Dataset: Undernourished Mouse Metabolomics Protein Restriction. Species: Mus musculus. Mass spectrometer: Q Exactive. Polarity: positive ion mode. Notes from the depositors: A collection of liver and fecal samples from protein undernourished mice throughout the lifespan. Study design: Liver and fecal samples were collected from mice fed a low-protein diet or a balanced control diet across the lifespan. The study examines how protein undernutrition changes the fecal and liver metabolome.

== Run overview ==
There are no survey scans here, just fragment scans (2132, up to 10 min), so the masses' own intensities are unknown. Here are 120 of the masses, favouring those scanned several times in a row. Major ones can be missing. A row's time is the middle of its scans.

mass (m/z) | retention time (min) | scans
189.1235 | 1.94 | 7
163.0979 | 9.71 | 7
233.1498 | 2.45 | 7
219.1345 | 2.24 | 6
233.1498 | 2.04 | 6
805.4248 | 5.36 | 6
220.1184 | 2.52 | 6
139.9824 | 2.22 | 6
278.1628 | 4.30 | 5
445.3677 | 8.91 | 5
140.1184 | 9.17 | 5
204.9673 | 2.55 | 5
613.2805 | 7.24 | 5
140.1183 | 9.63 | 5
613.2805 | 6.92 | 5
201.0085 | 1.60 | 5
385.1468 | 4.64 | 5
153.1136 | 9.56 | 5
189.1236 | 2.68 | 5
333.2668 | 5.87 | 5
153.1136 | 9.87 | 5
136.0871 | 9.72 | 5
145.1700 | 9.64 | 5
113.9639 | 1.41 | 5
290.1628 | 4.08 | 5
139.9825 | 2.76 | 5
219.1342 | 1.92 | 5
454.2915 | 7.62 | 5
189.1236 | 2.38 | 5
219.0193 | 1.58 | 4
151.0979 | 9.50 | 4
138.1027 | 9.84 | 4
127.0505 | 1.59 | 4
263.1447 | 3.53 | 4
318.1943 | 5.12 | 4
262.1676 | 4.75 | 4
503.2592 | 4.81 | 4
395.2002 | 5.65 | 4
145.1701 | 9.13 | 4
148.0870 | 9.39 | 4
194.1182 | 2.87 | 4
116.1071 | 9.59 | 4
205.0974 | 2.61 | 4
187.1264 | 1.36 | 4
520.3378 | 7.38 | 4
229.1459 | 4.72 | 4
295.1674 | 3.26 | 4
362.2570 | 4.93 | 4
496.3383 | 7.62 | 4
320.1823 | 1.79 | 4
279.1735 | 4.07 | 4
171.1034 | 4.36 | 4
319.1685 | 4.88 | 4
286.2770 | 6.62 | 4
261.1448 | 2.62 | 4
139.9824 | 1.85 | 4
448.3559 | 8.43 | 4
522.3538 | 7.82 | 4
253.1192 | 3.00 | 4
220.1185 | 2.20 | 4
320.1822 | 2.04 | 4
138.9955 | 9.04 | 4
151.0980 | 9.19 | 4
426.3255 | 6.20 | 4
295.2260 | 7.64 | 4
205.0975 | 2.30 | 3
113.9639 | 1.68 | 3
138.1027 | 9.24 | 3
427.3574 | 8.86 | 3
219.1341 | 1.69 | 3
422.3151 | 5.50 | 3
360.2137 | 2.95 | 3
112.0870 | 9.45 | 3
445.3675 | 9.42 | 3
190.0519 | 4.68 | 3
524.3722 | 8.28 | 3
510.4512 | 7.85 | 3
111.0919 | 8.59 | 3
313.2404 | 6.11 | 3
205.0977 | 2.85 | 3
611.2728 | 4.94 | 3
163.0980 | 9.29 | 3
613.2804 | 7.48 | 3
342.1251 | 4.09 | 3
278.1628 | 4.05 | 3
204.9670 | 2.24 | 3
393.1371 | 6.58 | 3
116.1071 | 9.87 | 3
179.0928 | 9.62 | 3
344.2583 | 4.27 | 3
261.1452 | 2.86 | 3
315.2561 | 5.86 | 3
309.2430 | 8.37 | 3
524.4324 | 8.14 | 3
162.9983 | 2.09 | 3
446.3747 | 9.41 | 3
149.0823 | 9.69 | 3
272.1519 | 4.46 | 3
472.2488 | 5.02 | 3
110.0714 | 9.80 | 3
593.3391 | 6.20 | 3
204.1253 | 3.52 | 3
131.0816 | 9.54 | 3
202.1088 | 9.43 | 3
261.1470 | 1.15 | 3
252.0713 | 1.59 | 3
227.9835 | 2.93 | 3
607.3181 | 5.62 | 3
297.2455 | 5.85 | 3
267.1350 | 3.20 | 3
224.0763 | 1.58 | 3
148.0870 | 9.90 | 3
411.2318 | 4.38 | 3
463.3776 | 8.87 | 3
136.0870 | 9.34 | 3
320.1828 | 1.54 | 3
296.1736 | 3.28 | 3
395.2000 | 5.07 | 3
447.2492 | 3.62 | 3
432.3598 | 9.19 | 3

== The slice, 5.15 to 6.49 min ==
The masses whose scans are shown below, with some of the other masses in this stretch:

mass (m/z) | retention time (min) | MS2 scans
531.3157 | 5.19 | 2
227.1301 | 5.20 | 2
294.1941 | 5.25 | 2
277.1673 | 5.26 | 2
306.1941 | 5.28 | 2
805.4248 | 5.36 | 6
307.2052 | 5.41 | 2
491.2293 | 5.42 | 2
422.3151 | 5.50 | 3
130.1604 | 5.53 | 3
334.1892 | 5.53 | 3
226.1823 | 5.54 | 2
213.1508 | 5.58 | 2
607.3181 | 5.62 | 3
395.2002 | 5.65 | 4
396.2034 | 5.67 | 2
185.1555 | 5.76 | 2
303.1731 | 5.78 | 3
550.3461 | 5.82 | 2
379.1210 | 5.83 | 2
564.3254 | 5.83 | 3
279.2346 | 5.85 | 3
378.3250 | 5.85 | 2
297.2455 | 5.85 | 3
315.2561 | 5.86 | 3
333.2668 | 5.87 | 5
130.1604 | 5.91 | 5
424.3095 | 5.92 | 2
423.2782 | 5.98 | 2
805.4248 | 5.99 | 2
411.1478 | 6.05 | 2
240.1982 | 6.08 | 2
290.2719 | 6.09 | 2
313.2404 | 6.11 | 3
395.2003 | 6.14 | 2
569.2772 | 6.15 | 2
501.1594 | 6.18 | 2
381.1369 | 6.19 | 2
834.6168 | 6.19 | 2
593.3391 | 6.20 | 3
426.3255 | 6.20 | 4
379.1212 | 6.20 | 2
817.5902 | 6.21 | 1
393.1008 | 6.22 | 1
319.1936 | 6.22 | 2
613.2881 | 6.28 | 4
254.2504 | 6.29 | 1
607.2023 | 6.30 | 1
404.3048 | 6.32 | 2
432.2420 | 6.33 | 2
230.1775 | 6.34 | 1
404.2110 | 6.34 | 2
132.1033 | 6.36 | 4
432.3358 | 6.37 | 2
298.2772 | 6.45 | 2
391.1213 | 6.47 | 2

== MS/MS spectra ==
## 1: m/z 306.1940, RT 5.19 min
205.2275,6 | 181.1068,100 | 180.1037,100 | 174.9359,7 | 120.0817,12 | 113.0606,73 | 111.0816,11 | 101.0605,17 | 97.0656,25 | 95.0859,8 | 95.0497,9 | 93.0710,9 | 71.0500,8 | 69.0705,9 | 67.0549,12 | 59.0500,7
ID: Best ion formula, uncertain: C14H28NO6+. A better scan would help confirm this.
Assigned peaks:
59.0500 C3H7O+
67.0549 C5H7+
69.0705 C5H9+
71.0500 C4H7O+
93.0710 C7H9+
95.0497 C6H7O+
95.0859 C7H11+
97.0656 C6H9O+
101.0605 C5H9O2+
111.0816 C7H11O+ (C7H17NO5 lost)
113.0606 C6H9O2+ (C8H19NO4 lost)
181.1068 C7H17O5+ (C7H11NO lost)

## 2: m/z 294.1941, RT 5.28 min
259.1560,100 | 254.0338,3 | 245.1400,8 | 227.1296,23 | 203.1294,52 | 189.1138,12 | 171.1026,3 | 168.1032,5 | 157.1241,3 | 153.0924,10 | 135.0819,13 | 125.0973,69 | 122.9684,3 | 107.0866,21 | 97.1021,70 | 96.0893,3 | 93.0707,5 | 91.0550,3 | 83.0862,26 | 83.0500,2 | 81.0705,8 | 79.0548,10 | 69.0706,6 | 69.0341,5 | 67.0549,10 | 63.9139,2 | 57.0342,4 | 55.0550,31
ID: Likely formula C13H24O6 ([M+NH4]+, ion C13H28NO6+).
Candidates for C13H24O6 [M+NH4]+, with the chance of each:
9-O-(2,3-dihydroxypropyl) 1-O-methyl nonanedioate, COC(=O)CCCCCCCC(=O)OCC(O)CO (in silico) (9%)
COC(=O)CCCCCCCC(=O)OC(CO)CO (in silico) (3%)
other (88%)
Assigned peaks:
55.0550 C4H7+
67.0549 C5H7+
69.0341 C4H5O+
69.0706 C5H9+
79.0548 C6H7+
81.0705 C6H9+
83.0862 C6H11+
93.0707 C7H9+
97.1021 C7H13+ (C6H15NO6 lost)
107.0866 C8H11+
125.0973 C8H13O+
135.0819 C9H11O+
153.0924 C9H13O2+
189.1138 C9H17O4+ (C4H11NO2 lost)
203.1294 C10H19O4+ (C3H9NO2 lost)
227.1296 C12H19O4+
245.1400 C12H21O5+
259.1560 C13H23O5+ (H2O + NH3 lost)

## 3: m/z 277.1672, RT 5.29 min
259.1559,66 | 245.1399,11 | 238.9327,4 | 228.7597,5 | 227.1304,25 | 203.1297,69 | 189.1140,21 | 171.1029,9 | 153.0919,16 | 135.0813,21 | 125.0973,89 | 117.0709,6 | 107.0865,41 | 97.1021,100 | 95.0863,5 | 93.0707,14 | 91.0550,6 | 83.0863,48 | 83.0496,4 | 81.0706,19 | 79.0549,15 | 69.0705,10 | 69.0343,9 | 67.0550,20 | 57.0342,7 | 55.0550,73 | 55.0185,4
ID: Comes out with scan 2, and together they fit one molecule, C13H24O6, as [M+NH4]+ there and [M+H]+ here. The ion is then C13H25O6+.
Assigned peaks:
55.0185 C3H3O+
55.0550 C4H7+
57.0342 C3H5O+
67.0550 C5H7+
69.0343 C4H5O+
69.0705 C5H9+
79.0549 C6H7+
81.0706 C6H9+ (C7H16O6 lost)
83.0496 C5H7O+ (C8H18O5 lost)
83.0863 C6H11+ (C7H14O6 lost)
91.0550 C7H7+
93.0707 C7H9+
95.0863 C7H11+ (C6H14O6 lost)
97.1021 C7H13+ (C6H12O6 lost)
107.0865 C8H11+
117.0709 C9H9+
125.0973 C8H13O+ (C5H12O5 lost)
135.0813 C9H11O+
171.1029 C9H15O3+ (C4H10O3 lost)
189.1140 C9H17O4+ (C4H8O2 lost)
203.1297 C10H19O4+ (C3H6O2 lost)
227.1304 C12H19O4+
245.1399 C12H21O5+ (CH4O lost)
259.1559 C13H23O5+ (H2O lost)

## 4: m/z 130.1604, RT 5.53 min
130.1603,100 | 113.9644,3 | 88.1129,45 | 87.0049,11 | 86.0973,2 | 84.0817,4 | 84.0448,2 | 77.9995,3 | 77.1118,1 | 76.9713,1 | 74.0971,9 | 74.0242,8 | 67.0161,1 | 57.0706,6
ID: Ion formula C8H20N+; adduct and structure open. Likely class: Organonitrogen compounds.
Assigned peaks:
57.0706 C4H9+ (C4H11N lost)
74.0971 C4H12N+ (C4H8 lost)
88.1129 C5H14N+ (C3H6 lost)
130.1603 C8H20N+ precursor

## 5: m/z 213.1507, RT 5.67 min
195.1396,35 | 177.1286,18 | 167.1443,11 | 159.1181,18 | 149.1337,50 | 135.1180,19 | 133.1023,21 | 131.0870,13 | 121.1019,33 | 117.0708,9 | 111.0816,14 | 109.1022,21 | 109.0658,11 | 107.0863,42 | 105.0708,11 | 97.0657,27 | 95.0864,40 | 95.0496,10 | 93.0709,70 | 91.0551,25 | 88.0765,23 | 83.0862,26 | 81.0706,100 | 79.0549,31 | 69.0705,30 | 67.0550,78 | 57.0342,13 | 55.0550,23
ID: Ion formula C12H21O3+; adduct and structure open.
Candidates for C12H22O4 [M+H-H2O]+, with the chance of each:
Dodecanedioic acid, O=C(O)CCCCCCCCCCC(=O)O (13%)
other (87%)
Assigned peaks:
55.0550 C4H7+ (C8H14O3 lost)
57.0342 C3H5O+ (C9H16O2 lost)
67.0550 C5H7+ (C7H14O3 lost)
69.0705 C5H9+ (C7H12O3 lost)
79.0549 C6H7+ (C6H14O3 lost)
81.0706 C6H9+ (C6H12O3 lost)
83.0862 C6H11+ (C6H10O3 lost)
91.0551 C7H7+
93.0709 C7H9+ (C5H12O3 lost)
95.0496 C6H7O+ (C6H14O2 lost)
95.0864 C7H11+ (C5H10O3 lost)
97.0657 C6H9O+ (C6H12O2 lost)
105.0708 C8H9+
107.0863 C8H11+ (C4H10O3 lost)
109.0658 C7H9O+ (C5H12O2 lost)
109.1022 C8H13+ (C4H8O3 lost)
111.0816 C7H11O+ (C5H10O2 lost)
117.0708 C9H9+
121.1019 C9H13+ (C3H8O3 lost)
131.0870 C10H11+
133.1023 C10H13+
135.1180 C10H15+ (C2H6O3 lost)
149.1337 C11H17+ (CH2O2 + H2O lost)
159.1181 C12H15+ (3 H2O lost)
167.1443 C11H19O+ (CH2O2 lost)
177.1286 C12H17O+ (2 H2O lost)
195.1396 C12H19O2+ (H2O lost)

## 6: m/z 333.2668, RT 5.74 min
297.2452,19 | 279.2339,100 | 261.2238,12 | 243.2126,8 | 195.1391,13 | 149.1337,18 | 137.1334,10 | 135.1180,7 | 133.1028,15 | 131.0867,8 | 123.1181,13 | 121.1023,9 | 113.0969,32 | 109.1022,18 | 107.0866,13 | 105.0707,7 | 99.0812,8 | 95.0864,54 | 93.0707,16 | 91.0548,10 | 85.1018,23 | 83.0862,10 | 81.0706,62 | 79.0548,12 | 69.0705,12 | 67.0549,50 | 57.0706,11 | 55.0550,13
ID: Likely formula C18H36O5 ([M+H]+, ion C18H37O5+). Likely class: Fatty Acyls.
Candidates for C18H36O5 [M+H]+, with the chance of each:
CCCCCC(O)C(O)CC(O)CCCCCCCCC(=O)O (in silico) (5%)
9,10,13-trihydroxystearic acid, CCCCCC(O)CCC(O)C(O)CCCCCCCC(=O)O (4%)
9,12,13-trihydroxyoctadecanoic acid, CCCCCC(O)C(O)CCC(O)CCCCCCCC(=O)O (in silico) (3%)
other (88%)
Assigned peaks:
55.0550 C4H7+
57.0706 C4H9+
67.0549 C5H7+
69.0705 C5H9+
79.0548 C6H7+
81.0706 C6H9+
83.0862 C6H11+
85.1018 C6H13+
91.0548 C7H7+
93.0707 C7H9+
95.0864 C7H11+
99.0812 C6H11O+
105.0707 C8H9+
107.0866 C8H11+
109.1022 C8H13+
113.0969 C7H13O+
121.1023 C9H13+
123.1181 C9H15+
131.0867 C10H11+
133.1028 C10H13+
135.1180 C10H15+
137.1334 C10H17+
149.1337 C11H17+
243.2126 C18H27+
261.2238 C18H29O+
279.2339 C18H31O2+ (3 H2O lost)
297.2452 C18H33O3+ (2 H2O lost)

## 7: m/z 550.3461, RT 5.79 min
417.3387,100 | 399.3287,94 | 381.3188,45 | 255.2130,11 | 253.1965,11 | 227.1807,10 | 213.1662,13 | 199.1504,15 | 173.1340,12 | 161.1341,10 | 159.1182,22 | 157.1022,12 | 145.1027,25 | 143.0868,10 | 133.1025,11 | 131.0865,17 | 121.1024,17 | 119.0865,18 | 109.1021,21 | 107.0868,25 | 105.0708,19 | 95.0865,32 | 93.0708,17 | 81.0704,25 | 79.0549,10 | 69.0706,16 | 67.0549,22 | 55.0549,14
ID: 5b-Cyprinol sulfate, CC(CCCC(CO)COS(=O)(=O)O)C1CCC2C3C(O)CC4CC(O)CCC4(C)C3CC(O)C12C or a close isomer (C27H48O8S, [M+NH4]+). Likely class: Steroids and steroid derivatives.
Candidates for C27H48O8S [M+NH4]+, with the chance of each:
5b-Cyprinol sulfate, CC(CCCC(CO)COS(=O)(=O)O)C1CCC2C3C(O)CC4CC(O)CCC4(C)C3CC(O)C12C (36%)
CC(CCCC(C)(O)COS(=O)(=O)O)C1CCC2C3C(O)CC4CC(O)CCC4(C)C3CC(O)C12C (8%)
CC(COS(=O)(=O)O)C(O)CCC(C)C1CCC2C3C(O)CC4CC(O)CCC4(C)C3CC(O)C12C (4%)
other (52%)
Assigned peaks:
55.0549 C4H7+
67.0549 C5H7+
69.0706 C5H9+
79.0549 C6H7+
81.0704 C6H9+
93.0708 C7H9+
95.0865 C7H11+
105.0708 C8H9+
107.0868 C8H11+
109.1021 C8H13+
119.0865 C9H11+
121.1024 C9H13+
131.0865 C10H11+
133.1025 C10H13+
143.0868 C11H11+
145.1027 C11H13+
157.1022 C12H13+
159.1182 C12H15+
161.1341 C12H17+
173.1340 C13H17+
381.3188 C24H45OS+ (C3H7NO7 lost)
399.3287 C24H47O2S+ (C3H5NO6 lost)
417.3387 C24H49O3S+ (C3H3NO5 lost)

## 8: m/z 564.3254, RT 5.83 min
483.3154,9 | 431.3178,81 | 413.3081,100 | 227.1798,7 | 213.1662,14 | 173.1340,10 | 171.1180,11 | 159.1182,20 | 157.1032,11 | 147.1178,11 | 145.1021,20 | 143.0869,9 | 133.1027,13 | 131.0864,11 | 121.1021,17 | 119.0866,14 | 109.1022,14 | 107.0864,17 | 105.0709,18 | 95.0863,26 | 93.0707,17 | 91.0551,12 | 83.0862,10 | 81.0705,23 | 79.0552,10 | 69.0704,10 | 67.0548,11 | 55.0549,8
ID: Likely formula C27H46O9S ([M+NH4]+, ion C27H50NO9S+). Likely class: Steroids and steroid derivatives.
Assigned peaks:
55.0549 C4H7+
67.0548 C5H7+
69.0704 C5H9+
79.0552 C6H7+
81.0705 C6H9+
83.0862 C6H11+
91.0551 C7H7+
93.0707 C7H9+
95.0863 C7H11+
105.0709 C8H9+
107.0864 C8H11+
109.1022 C8H13+
119.0866 C9H11+
121.1021 C9H13+
131.0864 C10H11+
133.1027 C10H13+
143.0869 C11H11+
145.1021 C11H13+
147.1178 C11H15+
159.1182 C12H15+
171.1180 C13H15+
173.1340 C13H17+
227.1798 C17H23+
413.3081 C24H45O3S+ (C3H5NO6 lost)
431.3178 C24H47O4S+ (C3H3NO5 lost)

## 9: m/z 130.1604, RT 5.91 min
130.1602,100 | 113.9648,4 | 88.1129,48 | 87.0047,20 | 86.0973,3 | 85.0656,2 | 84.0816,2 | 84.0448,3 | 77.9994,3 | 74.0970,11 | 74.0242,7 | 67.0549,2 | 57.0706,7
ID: Ion formula C8H20N+; adduct and structure open. Likely class: Organonitrogen compounds.
Assigned peaks:
57.0706 C4H9+ (C4H11N lost)
74.0970 C4H12N+ (C4H8 lost)
86.0973 C5H12N+ (C3H8 lost)
88.1129 C5H14N+ (C3H6 lost)
130.1602 C8H20N+ precursor

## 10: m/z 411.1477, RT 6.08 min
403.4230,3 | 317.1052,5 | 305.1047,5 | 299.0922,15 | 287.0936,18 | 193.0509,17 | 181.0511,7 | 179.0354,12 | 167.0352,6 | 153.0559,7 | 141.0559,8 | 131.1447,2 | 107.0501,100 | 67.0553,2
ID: Likely formula C23H22O7 ([M+H]+, ion C23H23O7+). Likely class: Diarylheptanoids.
Assigned peaks:
107.0501 C7H7O+
141.0559 C7H9O3+
153.0559 C8H9O3+
167.0352 C8H7O4+
179.0354 C9H7O4+
181.0511 C9H9O4+
193.0509 C10H9O4+
287.0936 C16H15O5+ (C7H8O2 lost)
299.0922 C17H15O5+ (C6H8O2 lost)
305.1047 C16H17O6+ (C7H6O lost)
317.1052 C17H17O6+ (C6H6O lost)

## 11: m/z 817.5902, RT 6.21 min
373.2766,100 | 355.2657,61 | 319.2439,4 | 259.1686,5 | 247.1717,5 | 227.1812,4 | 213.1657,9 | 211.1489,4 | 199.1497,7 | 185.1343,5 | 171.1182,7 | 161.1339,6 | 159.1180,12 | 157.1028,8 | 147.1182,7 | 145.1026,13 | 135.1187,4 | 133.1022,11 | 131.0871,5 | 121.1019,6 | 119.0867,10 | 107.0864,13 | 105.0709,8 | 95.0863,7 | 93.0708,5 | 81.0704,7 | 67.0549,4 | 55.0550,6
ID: Best ion formula, uncertain: C48H81O10+. A better scan would help confirm this.
Assigned peaks:
55.0550 C4H7+
81.0704 C6H9+
93.0708 C7H9+
95.0863 C7H11+
105.0709 C8H9+
107.0864 C8H11+
119.0867 C9H11+
121.1019 C9H13+
131.0871 C10H11+
133.1022 C10H13+
135.1187 C10H15+
145.1026 C11H13+
147.1182 C11H15+
157.1028 C12H13+
159.1180 C12H15+
161.1339 C12H17+
171.1182 C13H15+
185.1343 C14H17+
199.1497 C15H19+
211.1489 C16H19+
213.1657 C16H21+
227.1812 C17H23+
247.1717 C16H23O2+
259.1686 C17H23O2+
319.2439 C24H31+
355.2657 C24H35O2+
373.2766 C24H37O3+

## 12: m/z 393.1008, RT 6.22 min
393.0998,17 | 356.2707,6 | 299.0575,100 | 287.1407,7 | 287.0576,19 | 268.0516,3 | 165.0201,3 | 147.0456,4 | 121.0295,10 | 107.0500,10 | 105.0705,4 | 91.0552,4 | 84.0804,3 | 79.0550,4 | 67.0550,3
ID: Likely formula C22H16O7 ([M+H]+, ion C22H17O7+). A better scan would help confirm this.
Assigned peaks:
107.0500 C7H7O+
121.0295 C7H5O2+
147.0456 C9H7O2+
287.0576 C15H11O6+ (C7H6O lost)
299.0575 C16H11O6+ (C6H6O lost)
393.0998 C22H17O7+ precursor

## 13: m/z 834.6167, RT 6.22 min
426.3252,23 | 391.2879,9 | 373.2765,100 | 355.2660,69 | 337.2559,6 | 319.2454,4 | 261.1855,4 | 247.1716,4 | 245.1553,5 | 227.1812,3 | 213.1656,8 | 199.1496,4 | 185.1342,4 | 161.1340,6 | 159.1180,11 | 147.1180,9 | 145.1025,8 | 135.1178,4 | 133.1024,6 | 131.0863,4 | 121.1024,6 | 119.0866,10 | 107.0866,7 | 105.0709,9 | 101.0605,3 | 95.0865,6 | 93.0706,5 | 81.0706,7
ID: [2M+NH4]+ of C24H40O5; best candidate, uncertain: Muricholic acid, CC(CCC(=O)O)C1CCC2C3C(O)C(O)C4CC(O)CCC4(C)C3CCC12C. Likely class: Steroids and steroid derivatives. This ion alone may not settle the call.
Assigned peaks:
81.0706 C6H9+
93.0706 C7H9+
95.0865 C7H11+
105.0709 C8H9+
107.0866 C8H11+
119.0866 C9H11+
121.1024 C9H13+
131.0863 C10H11+
133.1024 C10H13+
145.1025 C11H13+
147.1180 C11H15+
159.1180 C12H15+
161.1340 C12H17+
185.1342 C14H17+
199.1496 C15H19+
213.1656 C16H21+
245.1553 C16H21O2+
247.1716 C16H23O2+
261.1855 C17H25O2+
355.2660 C24H35O2+
373.2765 C24H37O3+
426.3252 C24H44NO5+

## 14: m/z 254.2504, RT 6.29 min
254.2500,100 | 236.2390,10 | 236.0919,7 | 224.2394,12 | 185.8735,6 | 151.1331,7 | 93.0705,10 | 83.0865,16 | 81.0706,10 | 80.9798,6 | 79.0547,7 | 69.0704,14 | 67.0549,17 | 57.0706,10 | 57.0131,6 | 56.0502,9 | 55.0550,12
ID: Best ion formula, uncertain: C16H32NO+. A better scan would help confirm this.
Assigned peaks:
55.0550 C4H7+ (C12H25NO lost)
56.0502 C3H6N+ (C13H26O lost)
57.0706 C4H9+ (C12H23NO lost)
67.0549 C5H7+ (C11H25NO lost)
69.0704 C5H9+ (C11H23NO lost)
79.0547 C6H7+
81.0706 C6H9+ (C10H23NO lost)
83.0865 C6H11+ (C10H21NO lost)
93.0705 C7H9+
224.2394 C15H30N+ (CH2O lost)
236.2390 C16H30N+ (H2O lost)
254.2500 C16H32NO+ precursor

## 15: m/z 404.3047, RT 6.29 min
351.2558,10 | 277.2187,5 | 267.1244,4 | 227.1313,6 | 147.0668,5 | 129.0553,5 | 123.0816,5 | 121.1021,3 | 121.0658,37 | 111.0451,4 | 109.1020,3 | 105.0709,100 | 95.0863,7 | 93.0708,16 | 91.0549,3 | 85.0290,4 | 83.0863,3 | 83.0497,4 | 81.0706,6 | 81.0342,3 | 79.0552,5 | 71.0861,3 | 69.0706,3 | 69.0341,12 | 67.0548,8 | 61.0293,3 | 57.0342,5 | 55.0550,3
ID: Likely formula C21H38O6 ([M+NH4]+, ion C21H42NO6+).
Assigned peaks:
57.0342 C3H5O+
67.0548 C5H7+
69.0341 C4H5O+
79.0552 C6H7+
81.0706 C6H9+
83.0497 C5H7O+
93.0708 C7H9+
95.0863 C7H11+
105.0709 C8H9+
121.0658 C8H9O+
123.0816 C8H11O+
129.0553 C6H9O3+
147.0668 C6H11O4+
277.2187 C18H29O2+
351.2558 C21H35O4+ (2 H2O + NH3 lost)

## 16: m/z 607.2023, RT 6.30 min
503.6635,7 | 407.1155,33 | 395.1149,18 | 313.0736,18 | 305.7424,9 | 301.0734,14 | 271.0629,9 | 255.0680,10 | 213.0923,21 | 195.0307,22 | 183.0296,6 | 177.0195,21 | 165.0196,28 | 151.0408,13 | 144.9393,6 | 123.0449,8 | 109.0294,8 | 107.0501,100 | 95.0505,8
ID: Best ion formula, uncertain: C36H31O9+. A better scan would help confirm this.
Assigned peaks:
95.0505 C6H7O+
107.0501 C7H7O+
109.0294 C6H5O2+
123.0449 C7H7O2+
151.0408 C8H7O3+
165.0196 C8H5O4+
177.0195 C9H5O4+
183.0296 C8H7O5+
195.0307 C9H7O5+
213.0923 C14H13O2+
255.0680 C15H11O4+
271.0629 C15H11O5+
301.0734 C16H13O6+
313.0736 C17H13O6+
395.1149 C22H19O7+
407.1155 C23H19O7+

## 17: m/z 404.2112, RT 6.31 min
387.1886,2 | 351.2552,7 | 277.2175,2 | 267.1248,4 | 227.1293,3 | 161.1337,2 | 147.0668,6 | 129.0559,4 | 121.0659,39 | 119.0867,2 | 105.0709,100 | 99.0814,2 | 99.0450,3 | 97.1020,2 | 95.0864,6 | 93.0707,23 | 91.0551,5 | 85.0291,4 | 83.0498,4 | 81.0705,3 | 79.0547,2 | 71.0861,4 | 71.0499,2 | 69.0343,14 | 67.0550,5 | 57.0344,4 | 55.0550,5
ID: [M+H-H2O]+ of C23H27N5O3; a weak lead is Prazobind, COc1cc2nc(N3CCN(C(=O)C4=CC5C=CC4CC5)CC3)nc(N)c2cc1OC or something close to it. A better scan would help confirm this.
Candidates for C23H27N5O3 [M+H-H2O]+, with the chance of each:
Prazobind, COc1cc2nc(N3CCN(C(=O)C4=CC5C=CC4CC5)CC3)nc(N)c2cc1OC (30%)
other (70%)
Assigned peaks:
55.0550 C4H7+
57.0344 C3H5O+
67.0550 C5H7+
69.0343 C4H5O+
83.0498 C5H7O+
85.0291 C4H5O2+
91.0551 C7H7+
93.0707 C7H9+
95.0864 C7H11+
105.0709 C8H9+
121.0659 C8H9O+
147.0668 C7H7N4+
267.1248 C15H15N4O+ (C8H11NO lost)

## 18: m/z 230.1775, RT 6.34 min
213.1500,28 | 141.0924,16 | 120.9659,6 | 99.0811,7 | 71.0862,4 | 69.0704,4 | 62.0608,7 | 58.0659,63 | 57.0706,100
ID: Best ion formula, uncertain: C12H24NO3+. A better scan would help confirm this.
Assigned peaks:
57.0706 C4H9+ (C8H15NO3 lost)
58.0659 C3H8N+ (C9H16O3 lost)
62.0608 C2H8NO+ (C10H16O2 lost)
69.0704 C5H9+ (C7H15NO3 lost)
71.0862 C5H11+ (C7H13NO3 lost)
99.0811 C6H11O+ (C6H13NO2 lost)
141.0924 C8H13O2+ (C4H11NO lost)
213.1500 C12H21O3+ (NH3 lost)

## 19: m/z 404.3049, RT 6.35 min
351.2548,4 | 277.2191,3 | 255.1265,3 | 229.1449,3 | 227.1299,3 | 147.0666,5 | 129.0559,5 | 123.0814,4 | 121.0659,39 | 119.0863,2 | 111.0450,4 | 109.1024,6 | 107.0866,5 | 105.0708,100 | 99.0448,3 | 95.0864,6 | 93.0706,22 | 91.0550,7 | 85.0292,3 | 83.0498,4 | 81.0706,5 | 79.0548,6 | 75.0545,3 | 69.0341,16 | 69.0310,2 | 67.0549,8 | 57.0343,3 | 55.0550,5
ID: Likely formula C21H38O6 ([M+NH4]+, ion C21H42NO6+).
Assigned peaks:
55.0550 C4H7+
67.0549 C5H7+
69.0341 C4H5O+
79.0548 C6H7+
81.0706 C6H9+
83.0498 C5H7O+
91.0550 C7H7+
93.0706 C7H9+
95.0864 C7H11+
105.0708 C8H9+
107.0866 C8H11+
109.1024 C8H13+
111.0450 C6H7O2+
121.0659 C8H9O+
123.0814 C8H11O+
129.0559 C6H9O3+
147.0666 C6H11O4+
351.2548 C21H35O4+ (2 H2O + NH3 lost)

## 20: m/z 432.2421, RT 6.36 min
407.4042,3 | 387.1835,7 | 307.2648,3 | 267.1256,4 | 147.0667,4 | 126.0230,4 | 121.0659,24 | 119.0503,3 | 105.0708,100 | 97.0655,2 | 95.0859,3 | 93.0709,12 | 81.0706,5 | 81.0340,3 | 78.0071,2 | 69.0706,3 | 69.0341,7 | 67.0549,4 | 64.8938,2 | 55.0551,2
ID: Best ion formula, uncertain: C24H34NO6+.
Assigned peaks:
69.0341 C4H5O+
81.0706 C6H9+
93.0709 C7H9+
105.0708 C8H9+
121.0659 C8H9O+
147.0667 C6H11O4+
387.1835 C22H27O6+ (C2H7N lost)

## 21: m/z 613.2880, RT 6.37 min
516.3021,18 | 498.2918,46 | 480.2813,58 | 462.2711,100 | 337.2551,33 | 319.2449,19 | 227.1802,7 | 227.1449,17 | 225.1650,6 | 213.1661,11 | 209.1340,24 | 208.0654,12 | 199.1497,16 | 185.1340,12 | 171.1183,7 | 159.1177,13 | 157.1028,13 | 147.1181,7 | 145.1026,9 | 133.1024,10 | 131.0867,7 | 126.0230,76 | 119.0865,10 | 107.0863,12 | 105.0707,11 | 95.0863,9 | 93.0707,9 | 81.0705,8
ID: [M+NH4]+ of C26H45NO10S2; a weak lead is 3-Sulfocholyltaurine, CC(CCC(=O)NCCS(=O)(=O)O)C1CCC2C3C(O)CC4CC(OS(=O)(=O)O)CCC4(C)C3CC(O)C12C or something close to it. Likely class: Steroids and steroid derivatives.
Candidates for C26H45NO10S2 [M+NH4]+, with the chance of each:
3-Sulfocholyltaurine, CC(CCC(=O)NCCS(=O)(=O)O)C1CCC2C3C(O)CC4CC(OS(=O)(=O)O)CCC4(C)C3CC(O)C12C (26%)
CC(CCC(=O)NCCS(=O)(=O)O)C1CCC2C3C(OS(=O)(=O)O)CC4CC(O)CCC4(C)C3CC(O)C12C (16%)
other (58%)
Assigned peaks:
81.0705 C6H9+
93.0707 C7H9+
95.0863 C7H11+
105.0707 C8H9+
107.0863 C8H11+
119.0865 C9H11+
126.0230 C2H8NO3S+
131.0867 C10H11+
133.1024 C10H13+
145.1026 C11H13+
147.1181 C11H15+
157.1028 C12H13+
159.1177 C12H15+
171.1183 C13H15+
208.0654 C7H14NO4S+
227.1802 C17H23+
498.2918 C23H48NO6S2+ (C3HNO4 lost)
516.3021 C26H46NO7S+ (H3NO3S lost)

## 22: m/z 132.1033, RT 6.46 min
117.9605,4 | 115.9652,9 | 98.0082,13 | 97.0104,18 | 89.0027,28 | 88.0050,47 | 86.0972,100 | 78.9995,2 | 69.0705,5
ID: Best ion formula, uncertain: C6H14NO2+. A better scan would help confirm this. Much of the strong signal is not assigned to this ion.

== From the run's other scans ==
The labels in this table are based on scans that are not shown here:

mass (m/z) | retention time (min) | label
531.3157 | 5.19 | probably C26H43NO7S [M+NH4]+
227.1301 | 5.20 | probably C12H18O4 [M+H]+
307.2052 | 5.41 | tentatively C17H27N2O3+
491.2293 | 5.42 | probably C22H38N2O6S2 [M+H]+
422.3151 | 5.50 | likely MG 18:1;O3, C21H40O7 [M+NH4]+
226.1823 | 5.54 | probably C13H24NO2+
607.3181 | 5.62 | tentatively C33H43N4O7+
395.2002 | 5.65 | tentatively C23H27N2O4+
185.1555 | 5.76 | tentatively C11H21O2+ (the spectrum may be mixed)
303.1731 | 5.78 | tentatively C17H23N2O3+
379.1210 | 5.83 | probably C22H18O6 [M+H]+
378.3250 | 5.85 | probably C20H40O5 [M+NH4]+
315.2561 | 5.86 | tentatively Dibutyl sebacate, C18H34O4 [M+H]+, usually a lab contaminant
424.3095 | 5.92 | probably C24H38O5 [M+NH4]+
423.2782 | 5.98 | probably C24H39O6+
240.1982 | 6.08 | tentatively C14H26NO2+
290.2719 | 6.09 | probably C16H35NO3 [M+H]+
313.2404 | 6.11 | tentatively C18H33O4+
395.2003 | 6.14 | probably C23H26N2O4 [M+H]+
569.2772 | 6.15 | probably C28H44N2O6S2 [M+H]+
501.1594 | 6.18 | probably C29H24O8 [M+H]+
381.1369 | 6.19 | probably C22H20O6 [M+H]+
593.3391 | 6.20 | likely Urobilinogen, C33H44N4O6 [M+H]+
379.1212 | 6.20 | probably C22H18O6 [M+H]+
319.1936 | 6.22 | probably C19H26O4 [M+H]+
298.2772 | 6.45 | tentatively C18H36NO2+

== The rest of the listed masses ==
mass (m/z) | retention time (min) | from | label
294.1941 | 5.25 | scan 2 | probably C13H24O6 [M+NH4]+
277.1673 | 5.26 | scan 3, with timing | probably [M+H]+ of the molecule that gives 294.1941 (C13H24O6)
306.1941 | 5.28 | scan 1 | tentatively C14H28NO6+
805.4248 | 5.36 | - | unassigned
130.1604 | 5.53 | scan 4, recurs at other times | C8H20N+ (perhaps background, or a peak's tail)
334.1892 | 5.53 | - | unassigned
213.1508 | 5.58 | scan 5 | C12H21O3+
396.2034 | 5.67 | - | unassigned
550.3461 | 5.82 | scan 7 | 5b-Cyprinol sulfate or an isomer, C27H48O8S [M+NH4]+
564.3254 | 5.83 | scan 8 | probably C27H46O9S [M+NH4]+
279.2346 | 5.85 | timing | probably [M+H-2H2O]+ of the molecule that gives 315.2561 (tentatively Dibutyl sebacate), usually a lab contaminant
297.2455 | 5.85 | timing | probably [M+H-H2O]+ of the molecule that gives 315.2561 (tentatively Dibutyl sebacate), usually a lab contaminant
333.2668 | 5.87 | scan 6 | probably C18H36O5 [M+H]+
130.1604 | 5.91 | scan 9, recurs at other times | C8H20N+ (perhaps background, or a peak's tail)
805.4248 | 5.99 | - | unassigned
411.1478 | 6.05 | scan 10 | probably C23H22O7 [M+H]+
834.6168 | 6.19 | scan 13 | tentatively Muricholic acid, C24H40O5 [2M+NH4]+
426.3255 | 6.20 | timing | probably [M+NH4]+ of the molecule that gives 834.6168 (tentatively Muricholic acid)
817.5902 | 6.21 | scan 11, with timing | probably [2M+H]+ of the molecule that gives 834.6168 (tentatively Muricholic acid)
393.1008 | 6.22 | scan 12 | probably C22H16O7 [M+H]+
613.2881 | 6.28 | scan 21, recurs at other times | tentatively 3-Sulfocholyltaurine or an isomer, C26H45NO10S2 [M+NH4]+ (perhaps background, or a peak's tail)
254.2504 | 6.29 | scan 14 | tentatively C16H32NO+
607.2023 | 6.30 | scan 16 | tentatively C36H31O9+
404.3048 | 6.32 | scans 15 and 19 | probably C21H38O6 [M+NH4]+
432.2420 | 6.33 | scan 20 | tentatively C24H34NO6+
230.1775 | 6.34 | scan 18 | tentatively C12H24NO3+
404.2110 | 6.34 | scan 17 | tentatively Prazobind or an isomer, C23H27N5O3 [M+H-H2O]+
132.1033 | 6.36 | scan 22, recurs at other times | tentatively C6H14NO2+ (the spectrum may be mixed) (perhaps background, or a peak's tail)
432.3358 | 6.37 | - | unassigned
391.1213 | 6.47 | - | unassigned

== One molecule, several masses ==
- At 5.25 min, 2 masses probably come from one molecule, C13H24O6: 294.1941 [M+NH4]+ and 277.1673 [M+H]+.
- At 5.86 min, 3 masses probably come from one molecule, tentatively Dibutyl sebacate (C18H34O4), usually a lab contaminant: 315.2561 [M+H]+, 297.2455 [M+H-H2O]+ and 279.2346 [M+H-2H2O]+.
- At 6.19 min, 3 masses probably come from one molecule, tentatively Muricholic acid (C24H40O5): 834.6168 [2M+NH4]+, 426.3255 [M+NH4]+ and 817.5902 [2M+H]+.